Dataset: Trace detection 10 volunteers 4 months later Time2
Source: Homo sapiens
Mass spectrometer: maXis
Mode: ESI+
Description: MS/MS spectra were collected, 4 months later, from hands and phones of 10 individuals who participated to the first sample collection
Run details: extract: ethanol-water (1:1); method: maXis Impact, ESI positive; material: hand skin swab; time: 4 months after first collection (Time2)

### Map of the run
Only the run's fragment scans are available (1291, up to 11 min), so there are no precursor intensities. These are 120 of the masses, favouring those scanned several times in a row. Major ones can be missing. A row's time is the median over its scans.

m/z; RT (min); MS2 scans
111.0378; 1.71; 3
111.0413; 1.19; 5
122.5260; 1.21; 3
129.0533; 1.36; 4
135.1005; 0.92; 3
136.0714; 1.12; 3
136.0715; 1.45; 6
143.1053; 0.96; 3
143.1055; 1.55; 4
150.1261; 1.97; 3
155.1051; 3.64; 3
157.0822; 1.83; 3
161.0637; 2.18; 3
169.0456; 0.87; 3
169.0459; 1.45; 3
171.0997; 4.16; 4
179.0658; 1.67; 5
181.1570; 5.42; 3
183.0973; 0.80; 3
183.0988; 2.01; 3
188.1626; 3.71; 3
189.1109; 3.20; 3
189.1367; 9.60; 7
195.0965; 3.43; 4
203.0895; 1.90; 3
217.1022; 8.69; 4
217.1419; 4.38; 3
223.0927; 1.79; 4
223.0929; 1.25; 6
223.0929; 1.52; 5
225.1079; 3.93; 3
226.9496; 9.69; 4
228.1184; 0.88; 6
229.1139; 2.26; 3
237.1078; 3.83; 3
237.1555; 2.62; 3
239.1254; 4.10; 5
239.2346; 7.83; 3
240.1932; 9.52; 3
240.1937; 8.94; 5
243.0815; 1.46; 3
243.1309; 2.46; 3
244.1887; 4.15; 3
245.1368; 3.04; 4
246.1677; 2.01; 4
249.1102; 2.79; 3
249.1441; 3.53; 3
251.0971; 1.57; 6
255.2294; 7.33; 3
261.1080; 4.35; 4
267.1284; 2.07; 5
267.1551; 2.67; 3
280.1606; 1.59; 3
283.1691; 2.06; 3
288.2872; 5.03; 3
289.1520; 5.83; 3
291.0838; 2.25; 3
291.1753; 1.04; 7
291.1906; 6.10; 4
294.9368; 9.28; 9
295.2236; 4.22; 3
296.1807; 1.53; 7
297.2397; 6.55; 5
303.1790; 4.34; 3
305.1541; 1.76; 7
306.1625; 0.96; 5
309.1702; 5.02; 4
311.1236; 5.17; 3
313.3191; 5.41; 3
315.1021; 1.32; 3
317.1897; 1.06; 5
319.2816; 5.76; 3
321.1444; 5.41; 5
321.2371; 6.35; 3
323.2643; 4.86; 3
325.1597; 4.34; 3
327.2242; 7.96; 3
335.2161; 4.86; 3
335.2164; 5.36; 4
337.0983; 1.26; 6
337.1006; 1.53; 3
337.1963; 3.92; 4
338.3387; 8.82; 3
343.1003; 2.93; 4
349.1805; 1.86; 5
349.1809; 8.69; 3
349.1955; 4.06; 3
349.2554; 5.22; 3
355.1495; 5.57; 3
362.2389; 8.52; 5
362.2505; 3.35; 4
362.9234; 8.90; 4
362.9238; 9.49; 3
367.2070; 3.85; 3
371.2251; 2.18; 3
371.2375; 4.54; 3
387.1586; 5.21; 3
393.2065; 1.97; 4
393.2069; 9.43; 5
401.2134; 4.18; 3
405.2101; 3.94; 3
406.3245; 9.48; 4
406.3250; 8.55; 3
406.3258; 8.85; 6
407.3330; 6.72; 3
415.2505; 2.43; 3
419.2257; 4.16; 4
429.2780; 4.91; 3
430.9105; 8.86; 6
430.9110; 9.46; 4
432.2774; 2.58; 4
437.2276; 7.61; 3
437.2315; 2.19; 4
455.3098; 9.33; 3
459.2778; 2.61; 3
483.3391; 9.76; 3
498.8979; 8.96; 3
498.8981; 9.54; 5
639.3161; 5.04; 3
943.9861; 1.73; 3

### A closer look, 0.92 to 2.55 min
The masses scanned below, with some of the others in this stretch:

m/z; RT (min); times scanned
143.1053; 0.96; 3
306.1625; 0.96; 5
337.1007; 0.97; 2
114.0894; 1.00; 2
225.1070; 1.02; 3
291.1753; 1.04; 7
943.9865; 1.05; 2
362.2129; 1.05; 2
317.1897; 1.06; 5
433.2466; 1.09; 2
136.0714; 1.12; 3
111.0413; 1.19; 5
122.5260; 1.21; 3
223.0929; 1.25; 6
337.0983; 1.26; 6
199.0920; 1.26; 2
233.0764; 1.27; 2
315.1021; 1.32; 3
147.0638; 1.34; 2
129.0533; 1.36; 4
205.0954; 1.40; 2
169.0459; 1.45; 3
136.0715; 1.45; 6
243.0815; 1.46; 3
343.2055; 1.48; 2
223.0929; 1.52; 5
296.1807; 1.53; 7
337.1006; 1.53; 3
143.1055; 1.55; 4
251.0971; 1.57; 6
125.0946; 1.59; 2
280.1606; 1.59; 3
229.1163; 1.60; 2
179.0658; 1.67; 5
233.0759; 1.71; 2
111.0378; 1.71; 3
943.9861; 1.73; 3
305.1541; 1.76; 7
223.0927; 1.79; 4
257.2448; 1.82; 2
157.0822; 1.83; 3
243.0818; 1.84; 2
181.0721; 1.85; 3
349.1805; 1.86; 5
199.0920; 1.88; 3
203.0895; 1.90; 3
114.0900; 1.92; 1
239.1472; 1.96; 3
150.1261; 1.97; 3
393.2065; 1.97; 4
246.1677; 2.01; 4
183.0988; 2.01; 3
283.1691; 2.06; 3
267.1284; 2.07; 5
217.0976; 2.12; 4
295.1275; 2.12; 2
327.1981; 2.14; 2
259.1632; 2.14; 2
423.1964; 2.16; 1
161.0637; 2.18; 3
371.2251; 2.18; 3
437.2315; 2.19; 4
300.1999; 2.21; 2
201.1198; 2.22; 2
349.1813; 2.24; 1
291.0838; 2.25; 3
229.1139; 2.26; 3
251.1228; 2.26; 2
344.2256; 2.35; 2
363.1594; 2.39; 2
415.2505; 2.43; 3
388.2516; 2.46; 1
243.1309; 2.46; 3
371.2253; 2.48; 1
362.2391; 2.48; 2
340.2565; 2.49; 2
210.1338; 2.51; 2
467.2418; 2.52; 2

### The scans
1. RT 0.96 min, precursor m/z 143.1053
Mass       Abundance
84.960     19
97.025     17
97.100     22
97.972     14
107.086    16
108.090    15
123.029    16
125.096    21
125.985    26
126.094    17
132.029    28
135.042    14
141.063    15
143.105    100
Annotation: Best ion formula, uncertain: C8H15O2+.

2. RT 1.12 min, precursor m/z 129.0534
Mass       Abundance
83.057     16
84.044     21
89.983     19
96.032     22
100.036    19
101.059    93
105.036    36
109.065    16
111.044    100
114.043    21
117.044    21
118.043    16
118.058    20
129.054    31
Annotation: Best ion formula, uncertain: C6H9O3+.

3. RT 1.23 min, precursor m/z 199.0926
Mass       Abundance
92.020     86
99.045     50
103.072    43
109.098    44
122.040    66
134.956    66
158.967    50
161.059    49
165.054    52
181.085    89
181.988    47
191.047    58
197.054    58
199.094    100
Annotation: Best ion formula, uncertain: C8H16NaO4+. This ion alone may not settle the call. Some main peaks are unassigned, so the spectrum may be mixed.

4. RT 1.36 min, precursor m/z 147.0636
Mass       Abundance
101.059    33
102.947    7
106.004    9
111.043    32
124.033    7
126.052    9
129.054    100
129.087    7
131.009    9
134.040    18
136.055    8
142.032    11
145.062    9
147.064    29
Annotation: Best ion formula, uncertain: C6H11O4+. Estimated probability 0.59.
Peak assignments: 101.059 = C5H9O2+ | 111.043 = C6H7O2+ | 129.054 = C6H9O3+ | 147.064 = C6H11O4+ precursor
Candidates for C6H10O4 [M+H]+, with the chance of each: 13% adipic acid, O=C(O)CCCCC(=O)O | 87% none of these

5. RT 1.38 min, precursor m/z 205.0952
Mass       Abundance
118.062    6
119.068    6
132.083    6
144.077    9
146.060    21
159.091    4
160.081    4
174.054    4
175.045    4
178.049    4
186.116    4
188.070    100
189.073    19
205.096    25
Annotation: Likely Tryptophan, NC(Cc1c[nH]c2ccccc12)C(=O)O (C11H12N2O2, [M+H]+). Estimated probability 0.87.
Peak assignments: 146.060 = C9H8NO+ | 159.091 = C10H11N2+ tryptophan immonium | 174.054 = C10H8NO2+ | 188.070 = C11H10NO2+ | 205.096 = C11H13N2O2+ precursor
Candidates for C11H12N2O2 [M+H]+, with the chance of each: 87% Tryptophan, NC(Cc1c[nH]c2ccccc12)C(=O)O | 13% none of these

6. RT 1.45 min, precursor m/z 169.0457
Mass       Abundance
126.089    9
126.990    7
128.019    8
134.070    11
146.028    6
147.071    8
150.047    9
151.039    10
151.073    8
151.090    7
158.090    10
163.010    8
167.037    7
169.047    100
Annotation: Best ion formula, uncertain: C6H10NaO4+. This ion alone may not settle the call.

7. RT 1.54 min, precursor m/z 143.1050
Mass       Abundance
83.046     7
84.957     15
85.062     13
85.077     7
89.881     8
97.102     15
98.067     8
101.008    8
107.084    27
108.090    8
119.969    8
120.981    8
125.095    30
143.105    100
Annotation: Best ion formula, uncertain: C8H15O2+.

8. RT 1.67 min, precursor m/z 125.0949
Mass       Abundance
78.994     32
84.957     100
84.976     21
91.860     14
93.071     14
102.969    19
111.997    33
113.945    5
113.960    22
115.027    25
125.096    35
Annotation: Best ion formula, uncertain: C8H13O+. A better scan would help confirm this. Some main peaks are unassigned, so the spectrum may be mixed.

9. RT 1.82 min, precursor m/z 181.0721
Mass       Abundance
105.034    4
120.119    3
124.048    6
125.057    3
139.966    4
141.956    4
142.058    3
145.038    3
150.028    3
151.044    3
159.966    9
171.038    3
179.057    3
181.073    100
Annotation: Best ion formula, uncertain: C7H9N4O2+. A better scan would help confirm this.

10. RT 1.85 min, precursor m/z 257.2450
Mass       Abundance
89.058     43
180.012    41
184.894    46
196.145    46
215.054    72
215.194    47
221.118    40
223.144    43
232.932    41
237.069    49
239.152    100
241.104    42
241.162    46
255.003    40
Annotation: Best ion formula, uncertain: C16H33O2+. A better scan would help confirm this. Some main peaks are unassigned, so the spectrum may be mixed.

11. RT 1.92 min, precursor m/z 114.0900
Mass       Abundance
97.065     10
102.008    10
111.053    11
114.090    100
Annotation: Best ion formula, uncertain: C6H12NO+. A better scan would help confirm this.

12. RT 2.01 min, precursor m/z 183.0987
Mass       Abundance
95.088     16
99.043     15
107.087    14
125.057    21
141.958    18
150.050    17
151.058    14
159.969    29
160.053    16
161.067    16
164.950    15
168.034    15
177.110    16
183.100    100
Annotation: Best ion formula, uncertain: C10H15O3+. A better scan would help confirm this. Some main peaks are unassigned, so the spectrum may be mixed.

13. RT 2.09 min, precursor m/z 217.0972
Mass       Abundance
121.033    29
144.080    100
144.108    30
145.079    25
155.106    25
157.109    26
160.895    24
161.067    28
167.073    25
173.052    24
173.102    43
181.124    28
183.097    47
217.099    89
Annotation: Best ion formula, uncertain: C12H13N2O2+. A better scan would help confirm this. Some main peaks are unassigned, so the spectrum may be mixed.

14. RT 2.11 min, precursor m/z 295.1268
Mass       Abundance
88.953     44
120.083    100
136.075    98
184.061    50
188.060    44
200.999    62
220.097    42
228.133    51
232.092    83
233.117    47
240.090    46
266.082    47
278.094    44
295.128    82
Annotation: Best ion formula, uncertain: C14H19N2O5+. A better scan would help confirm this. Some main peaks are unassigned, so the spectrum may be mixed.

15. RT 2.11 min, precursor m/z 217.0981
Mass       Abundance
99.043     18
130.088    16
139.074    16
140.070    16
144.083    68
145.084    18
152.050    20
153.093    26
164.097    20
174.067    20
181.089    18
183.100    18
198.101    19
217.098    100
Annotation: Best ion formula, uncertain: C12H13N2O2+. A better scan would help confirm this. Some main peaks are unassigned, so the spectrum may be mixed.

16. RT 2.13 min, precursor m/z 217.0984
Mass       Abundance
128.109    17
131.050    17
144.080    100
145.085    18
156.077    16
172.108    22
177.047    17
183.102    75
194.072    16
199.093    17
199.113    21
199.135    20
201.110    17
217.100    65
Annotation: Best ion formula, uncertain: C12H13N2O2+. A better scan would help confirm this. Some main peaks are unassigned, so the spectrum may be mixed.

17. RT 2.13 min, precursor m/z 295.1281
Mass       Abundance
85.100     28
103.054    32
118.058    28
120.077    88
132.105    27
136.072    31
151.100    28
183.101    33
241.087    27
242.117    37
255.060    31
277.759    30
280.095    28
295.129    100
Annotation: Best ion formula, uncertain: C14H19N2O5+. A better scan would help confirm this.

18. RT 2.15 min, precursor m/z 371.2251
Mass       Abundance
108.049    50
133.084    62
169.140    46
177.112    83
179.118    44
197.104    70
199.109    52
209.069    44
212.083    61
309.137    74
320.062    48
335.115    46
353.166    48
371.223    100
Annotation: Best ion formula, uncertain: C16H35O9+. A better scan would help confirm this. Some main peaks are unassigned, so the spectrum may be mixed.

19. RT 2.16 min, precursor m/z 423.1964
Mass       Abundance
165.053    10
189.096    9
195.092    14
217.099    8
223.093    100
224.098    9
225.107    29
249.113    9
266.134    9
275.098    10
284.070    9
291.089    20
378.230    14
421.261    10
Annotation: Best ion formula, uncertain: C20H32NaO8+. This spectrum alone may not be enough to confirm it. Estimated probability 0.51.
Peak assignments: 223.093 = C10H16NaO4+ | 225.107 = C10H18NaO4+ | 249.113 = C14H17O4+

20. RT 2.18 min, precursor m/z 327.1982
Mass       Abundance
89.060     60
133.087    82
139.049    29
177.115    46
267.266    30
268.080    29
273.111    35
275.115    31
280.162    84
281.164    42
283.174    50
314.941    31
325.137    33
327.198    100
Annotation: Best ion formula, uncertain: C14H31O8+. A better scan would help confirm this. Some main peaks are unassigned, so the spectrum may be mixed.

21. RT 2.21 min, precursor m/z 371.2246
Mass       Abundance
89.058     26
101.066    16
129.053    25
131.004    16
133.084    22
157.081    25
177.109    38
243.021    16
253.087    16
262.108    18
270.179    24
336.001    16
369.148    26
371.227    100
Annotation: The ion is C16H35O9+. A better scan would help confirm this. Some main peaks are unassigned, so the spectrum may be mixed.

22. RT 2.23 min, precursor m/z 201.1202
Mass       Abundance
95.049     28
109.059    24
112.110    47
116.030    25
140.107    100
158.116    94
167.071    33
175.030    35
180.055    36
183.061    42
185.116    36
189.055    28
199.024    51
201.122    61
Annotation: The ion is C9H17N2O3+. A better scan would help confirm this.

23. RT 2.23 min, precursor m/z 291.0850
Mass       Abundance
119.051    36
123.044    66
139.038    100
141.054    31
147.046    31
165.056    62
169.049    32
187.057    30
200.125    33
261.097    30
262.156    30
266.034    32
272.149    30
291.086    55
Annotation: Best ion formula, uncertain: C15H15O6+. Some main peaks are unassigned, so the spectrum may be mixed.

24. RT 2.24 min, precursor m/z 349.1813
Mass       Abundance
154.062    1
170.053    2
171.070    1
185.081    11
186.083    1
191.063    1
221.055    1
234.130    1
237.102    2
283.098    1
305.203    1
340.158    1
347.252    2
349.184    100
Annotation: [M+Na]+ of C14H30O8; best candidate, uncertain: heptaethylene glycol, OCCOCCOCCOCCOCCOCCOCCO. This ion alone may not settle the call. Estimated probability 0.54.
Peak assignments: 185.081 = C9H13O4+ | 349.184 = C14H30NaO8+ precursor

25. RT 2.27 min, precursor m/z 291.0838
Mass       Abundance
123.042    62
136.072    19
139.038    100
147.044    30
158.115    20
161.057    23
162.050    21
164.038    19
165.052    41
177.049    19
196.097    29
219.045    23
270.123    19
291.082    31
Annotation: Best ion formula, uncertain: C15H15O6+. Some main peaks are unassigned, so the spectrum may be mixed.

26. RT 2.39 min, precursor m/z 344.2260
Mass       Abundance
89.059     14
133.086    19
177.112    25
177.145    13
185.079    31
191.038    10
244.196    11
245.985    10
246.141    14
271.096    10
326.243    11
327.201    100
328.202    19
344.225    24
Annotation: Likely heptaethylene glycol, OCCOCCOCCOCCOCCOCCOCCO (C14H30O8, [M+NH4]+). Estimated probability 0.89. Class: Organooxygen compounds. A better scan would help confirm this.
Peak assignments: 89.059 = C4H9O2+ | 133.086 = C6H13O3+ | 177.112 = C8H17O4+ | 185.079 = C9H13O4+ | 327.201 = C14H31O8+ | 344.225 = C14H34NO8+ precursor
Candidates for C14H30O8 [M+NH4]+, with the chance of each: 89% heptaethylene glycol, OCCOCCOCCOCCOCCOCCOCCO | 11% none of these

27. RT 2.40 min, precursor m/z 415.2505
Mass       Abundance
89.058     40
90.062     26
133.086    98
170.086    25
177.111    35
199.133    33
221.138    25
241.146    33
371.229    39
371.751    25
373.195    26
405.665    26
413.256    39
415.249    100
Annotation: The ion is C18H39O10+. A better scan would help confirm this. Some main peaks are unassigned, so the spectrum may be mixed.

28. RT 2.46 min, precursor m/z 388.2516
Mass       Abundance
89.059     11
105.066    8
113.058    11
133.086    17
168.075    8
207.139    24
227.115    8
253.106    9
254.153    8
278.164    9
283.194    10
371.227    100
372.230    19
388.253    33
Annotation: Likely Octaethylene glycol, OCCOCCOCCOCCOCCOCCOCCOCCO (C16H34O9, [M+NH4]+). A better scan would help confirm this. Estimated probability 0.78.
Peak assignments: 89.059 = C4H9O2+ | 113.058 = C6H9O2+ | 133.086 = C6H13O3+ | 207.139 = C13H19O2+ | 371.227 = C16H35O9+ | 388.253 = C16H38NO9+ precursor
Candidates for C16H34O9 [M+NH4]+, with the chance of each: 78% Octaethylene glycol, OCCOCCOCCOCCOCCOCCOCCOCCO | 22% none of these

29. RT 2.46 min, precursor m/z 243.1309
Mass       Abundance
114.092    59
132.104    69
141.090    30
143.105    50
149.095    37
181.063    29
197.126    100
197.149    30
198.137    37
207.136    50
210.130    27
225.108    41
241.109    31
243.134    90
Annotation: Best ion formula, uncertain: C11H19N2O4+. A better scan would help confirm this. Some main peaks are unassigned, so the spectrum may be mixed.

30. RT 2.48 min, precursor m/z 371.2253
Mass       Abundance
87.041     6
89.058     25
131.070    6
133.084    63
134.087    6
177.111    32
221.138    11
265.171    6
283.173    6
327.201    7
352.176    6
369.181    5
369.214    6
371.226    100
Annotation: Appears at about the same time as scan 28, and the two masses fit one molecule, C16H34O9, as [M+NH4]+ there and [M+H]+ here. That would make the ion C16H35O9+.
Peak assignments: 89.058 = C4H9O2+ | 131.070 = C6H11O3+ | 133.084 = C6H13O3+ | 177.111 = C8H17O4+ | 221.138 = C10H21O5+ | 283.173 = C12H27O7+ | 327.201 = C14H31O8+ | 371.226 = C16H35O9+ precursor

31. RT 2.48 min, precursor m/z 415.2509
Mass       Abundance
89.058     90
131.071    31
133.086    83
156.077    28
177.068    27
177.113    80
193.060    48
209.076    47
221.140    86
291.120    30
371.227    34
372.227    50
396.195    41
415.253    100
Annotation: Likely Nonaethylene glycol, OCCOCCOCCOCCOCCOCCOCCOCCOCCO (C18H38O10, [M+H]+).

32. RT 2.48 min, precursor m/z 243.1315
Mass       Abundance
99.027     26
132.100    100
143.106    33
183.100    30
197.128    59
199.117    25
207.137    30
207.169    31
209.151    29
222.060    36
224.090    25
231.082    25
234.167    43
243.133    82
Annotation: Best ion formula, uncertain: C11H19N2O4+. A better scan would help confirm this.

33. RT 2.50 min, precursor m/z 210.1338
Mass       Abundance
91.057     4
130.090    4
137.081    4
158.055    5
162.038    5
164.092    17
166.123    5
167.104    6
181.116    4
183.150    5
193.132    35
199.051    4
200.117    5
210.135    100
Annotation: [M+H]+ of C9H15N5O; best candidate, uncertain: minoxidil, N=c1nc(N2CCCCC2)cc(N)n1O. Estimated probability 0.58.
Peak assignments: 137.081 = C6H9N4+ | 164.092 = C7H10N5+ | 210.135 = C9H16N5O+ precursor
Candidates for C9H15N5O [M+H]+, with the chance of each: 85% minoxidil, N=c1nc(N2CCCCC2)cc(N)n1O | 15% none of these

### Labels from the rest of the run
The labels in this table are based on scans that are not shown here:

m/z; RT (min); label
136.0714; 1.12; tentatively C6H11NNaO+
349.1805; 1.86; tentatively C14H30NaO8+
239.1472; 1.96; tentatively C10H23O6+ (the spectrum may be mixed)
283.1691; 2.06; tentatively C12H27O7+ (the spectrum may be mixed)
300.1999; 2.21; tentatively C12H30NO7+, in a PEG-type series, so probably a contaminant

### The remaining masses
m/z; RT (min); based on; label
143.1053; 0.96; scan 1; tentatively C8H15O2+
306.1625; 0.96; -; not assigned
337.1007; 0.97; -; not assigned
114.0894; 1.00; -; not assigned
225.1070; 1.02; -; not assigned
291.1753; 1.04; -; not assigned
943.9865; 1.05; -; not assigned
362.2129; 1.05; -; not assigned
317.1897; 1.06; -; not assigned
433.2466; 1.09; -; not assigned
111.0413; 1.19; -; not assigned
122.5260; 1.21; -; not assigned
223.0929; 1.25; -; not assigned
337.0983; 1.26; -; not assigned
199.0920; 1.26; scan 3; tentatively C8H16NaO4+ (the spectrum may be mixed)
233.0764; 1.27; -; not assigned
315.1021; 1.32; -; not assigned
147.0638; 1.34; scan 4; tentatively C6H11O4+
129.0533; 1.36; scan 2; tentatively C6H9O3+
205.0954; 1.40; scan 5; likely Tryptophan, C11H12N2O2 [M+H]+
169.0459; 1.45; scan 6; tentatively C6H10NaO4+
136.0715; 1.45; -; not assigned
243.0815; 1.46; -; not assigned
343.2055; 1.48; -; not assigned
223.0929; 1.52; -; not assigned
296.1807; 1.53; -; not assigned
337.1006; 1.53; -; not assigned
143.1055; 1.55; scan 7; tentatively C8H15O2+
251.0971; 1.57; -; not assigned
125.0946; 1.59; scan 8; tentatively C8H13O+ (the spectrum may be mixed)
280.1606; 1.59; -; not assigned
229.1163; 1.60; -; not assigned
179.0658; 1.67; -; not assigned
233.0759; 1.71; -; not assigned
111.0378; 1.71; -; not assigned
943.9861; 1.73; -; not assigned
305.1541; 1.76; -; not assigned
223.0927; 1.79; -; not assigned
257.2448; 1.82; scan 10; tentatively C16H33O2+ (the spectrum may be mixed)
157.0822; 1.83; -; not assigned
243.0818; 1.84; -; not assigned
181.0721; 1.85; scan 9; tentatively C7H9N4O2+
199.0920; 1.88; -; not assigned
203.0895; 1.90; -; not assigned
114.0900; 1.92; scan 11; tentatively C6H12NO+
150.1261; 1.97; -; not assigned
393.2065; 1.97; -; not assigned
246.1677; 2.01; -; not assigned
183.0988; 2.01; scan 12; tentatively C10H15O3+ (the spectrum may be mixed)
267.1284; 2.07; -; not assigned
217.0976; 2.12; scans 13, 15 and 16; tentatively C12H13N2O2+ (the spectrum may be mixed)
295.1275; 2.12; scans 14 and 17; tentatively C14H19N2O5+ (the spectrum may be mixed)
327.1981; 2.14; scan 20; tentatively C14H31O8+ (the spectrum may be mixed)
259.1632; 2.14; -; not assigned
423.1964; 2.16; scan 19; tentatively C20H32NaO8+
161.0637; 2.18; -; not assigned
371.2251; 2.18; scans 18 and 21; tentatively C16H35O9+ (the spectrum may be mixed)
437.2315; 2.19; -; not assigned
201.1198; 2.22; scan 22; probably C9H17N2O3+
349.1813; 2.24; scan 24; tentatively heptaethylene glycol, C14H30O8 [M+Na]+, usually a lab contaminant
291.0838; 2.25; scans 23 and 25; tentatively C15H15O6+ (the spectrum may be mixed)
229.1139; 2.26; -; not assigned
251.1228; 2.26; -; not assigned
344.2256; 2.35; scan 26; likely heptaethylene glycol, C14H30O8 [M+NH4]+, usually a lab contaminant
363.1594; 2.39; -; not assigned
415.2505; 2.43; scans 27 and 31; likely Nonaethylene glycol, C18H38O10 [M+H]+, usually a lab contaminant
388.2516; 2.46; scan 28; likely Octaethylene glycol, C16H34O9 [M+NH4]+, usually a lab contaminant
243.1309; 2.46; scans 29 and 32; tentatively C11H19N2O4+ (the spectrum may be mixed)
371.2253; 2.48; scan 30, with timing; probably [M+H]+ of the molecule that gives 388.2516 (likely Octaethylene glycol), usually a lab contaminant
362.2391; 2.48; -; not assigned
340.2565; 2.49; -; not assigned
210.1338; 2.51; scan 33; tentatively minoxidil, C9H15N5O [M+H]+
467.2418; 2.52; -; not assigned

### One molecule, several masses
- At 2.46 min, 2 masses probably come from one molecule, likely Octaethylene glycol (C16H34O9), usually a lab contaminant: 388.2516 [M+NH4]+ and 371.2253 [M+H]+.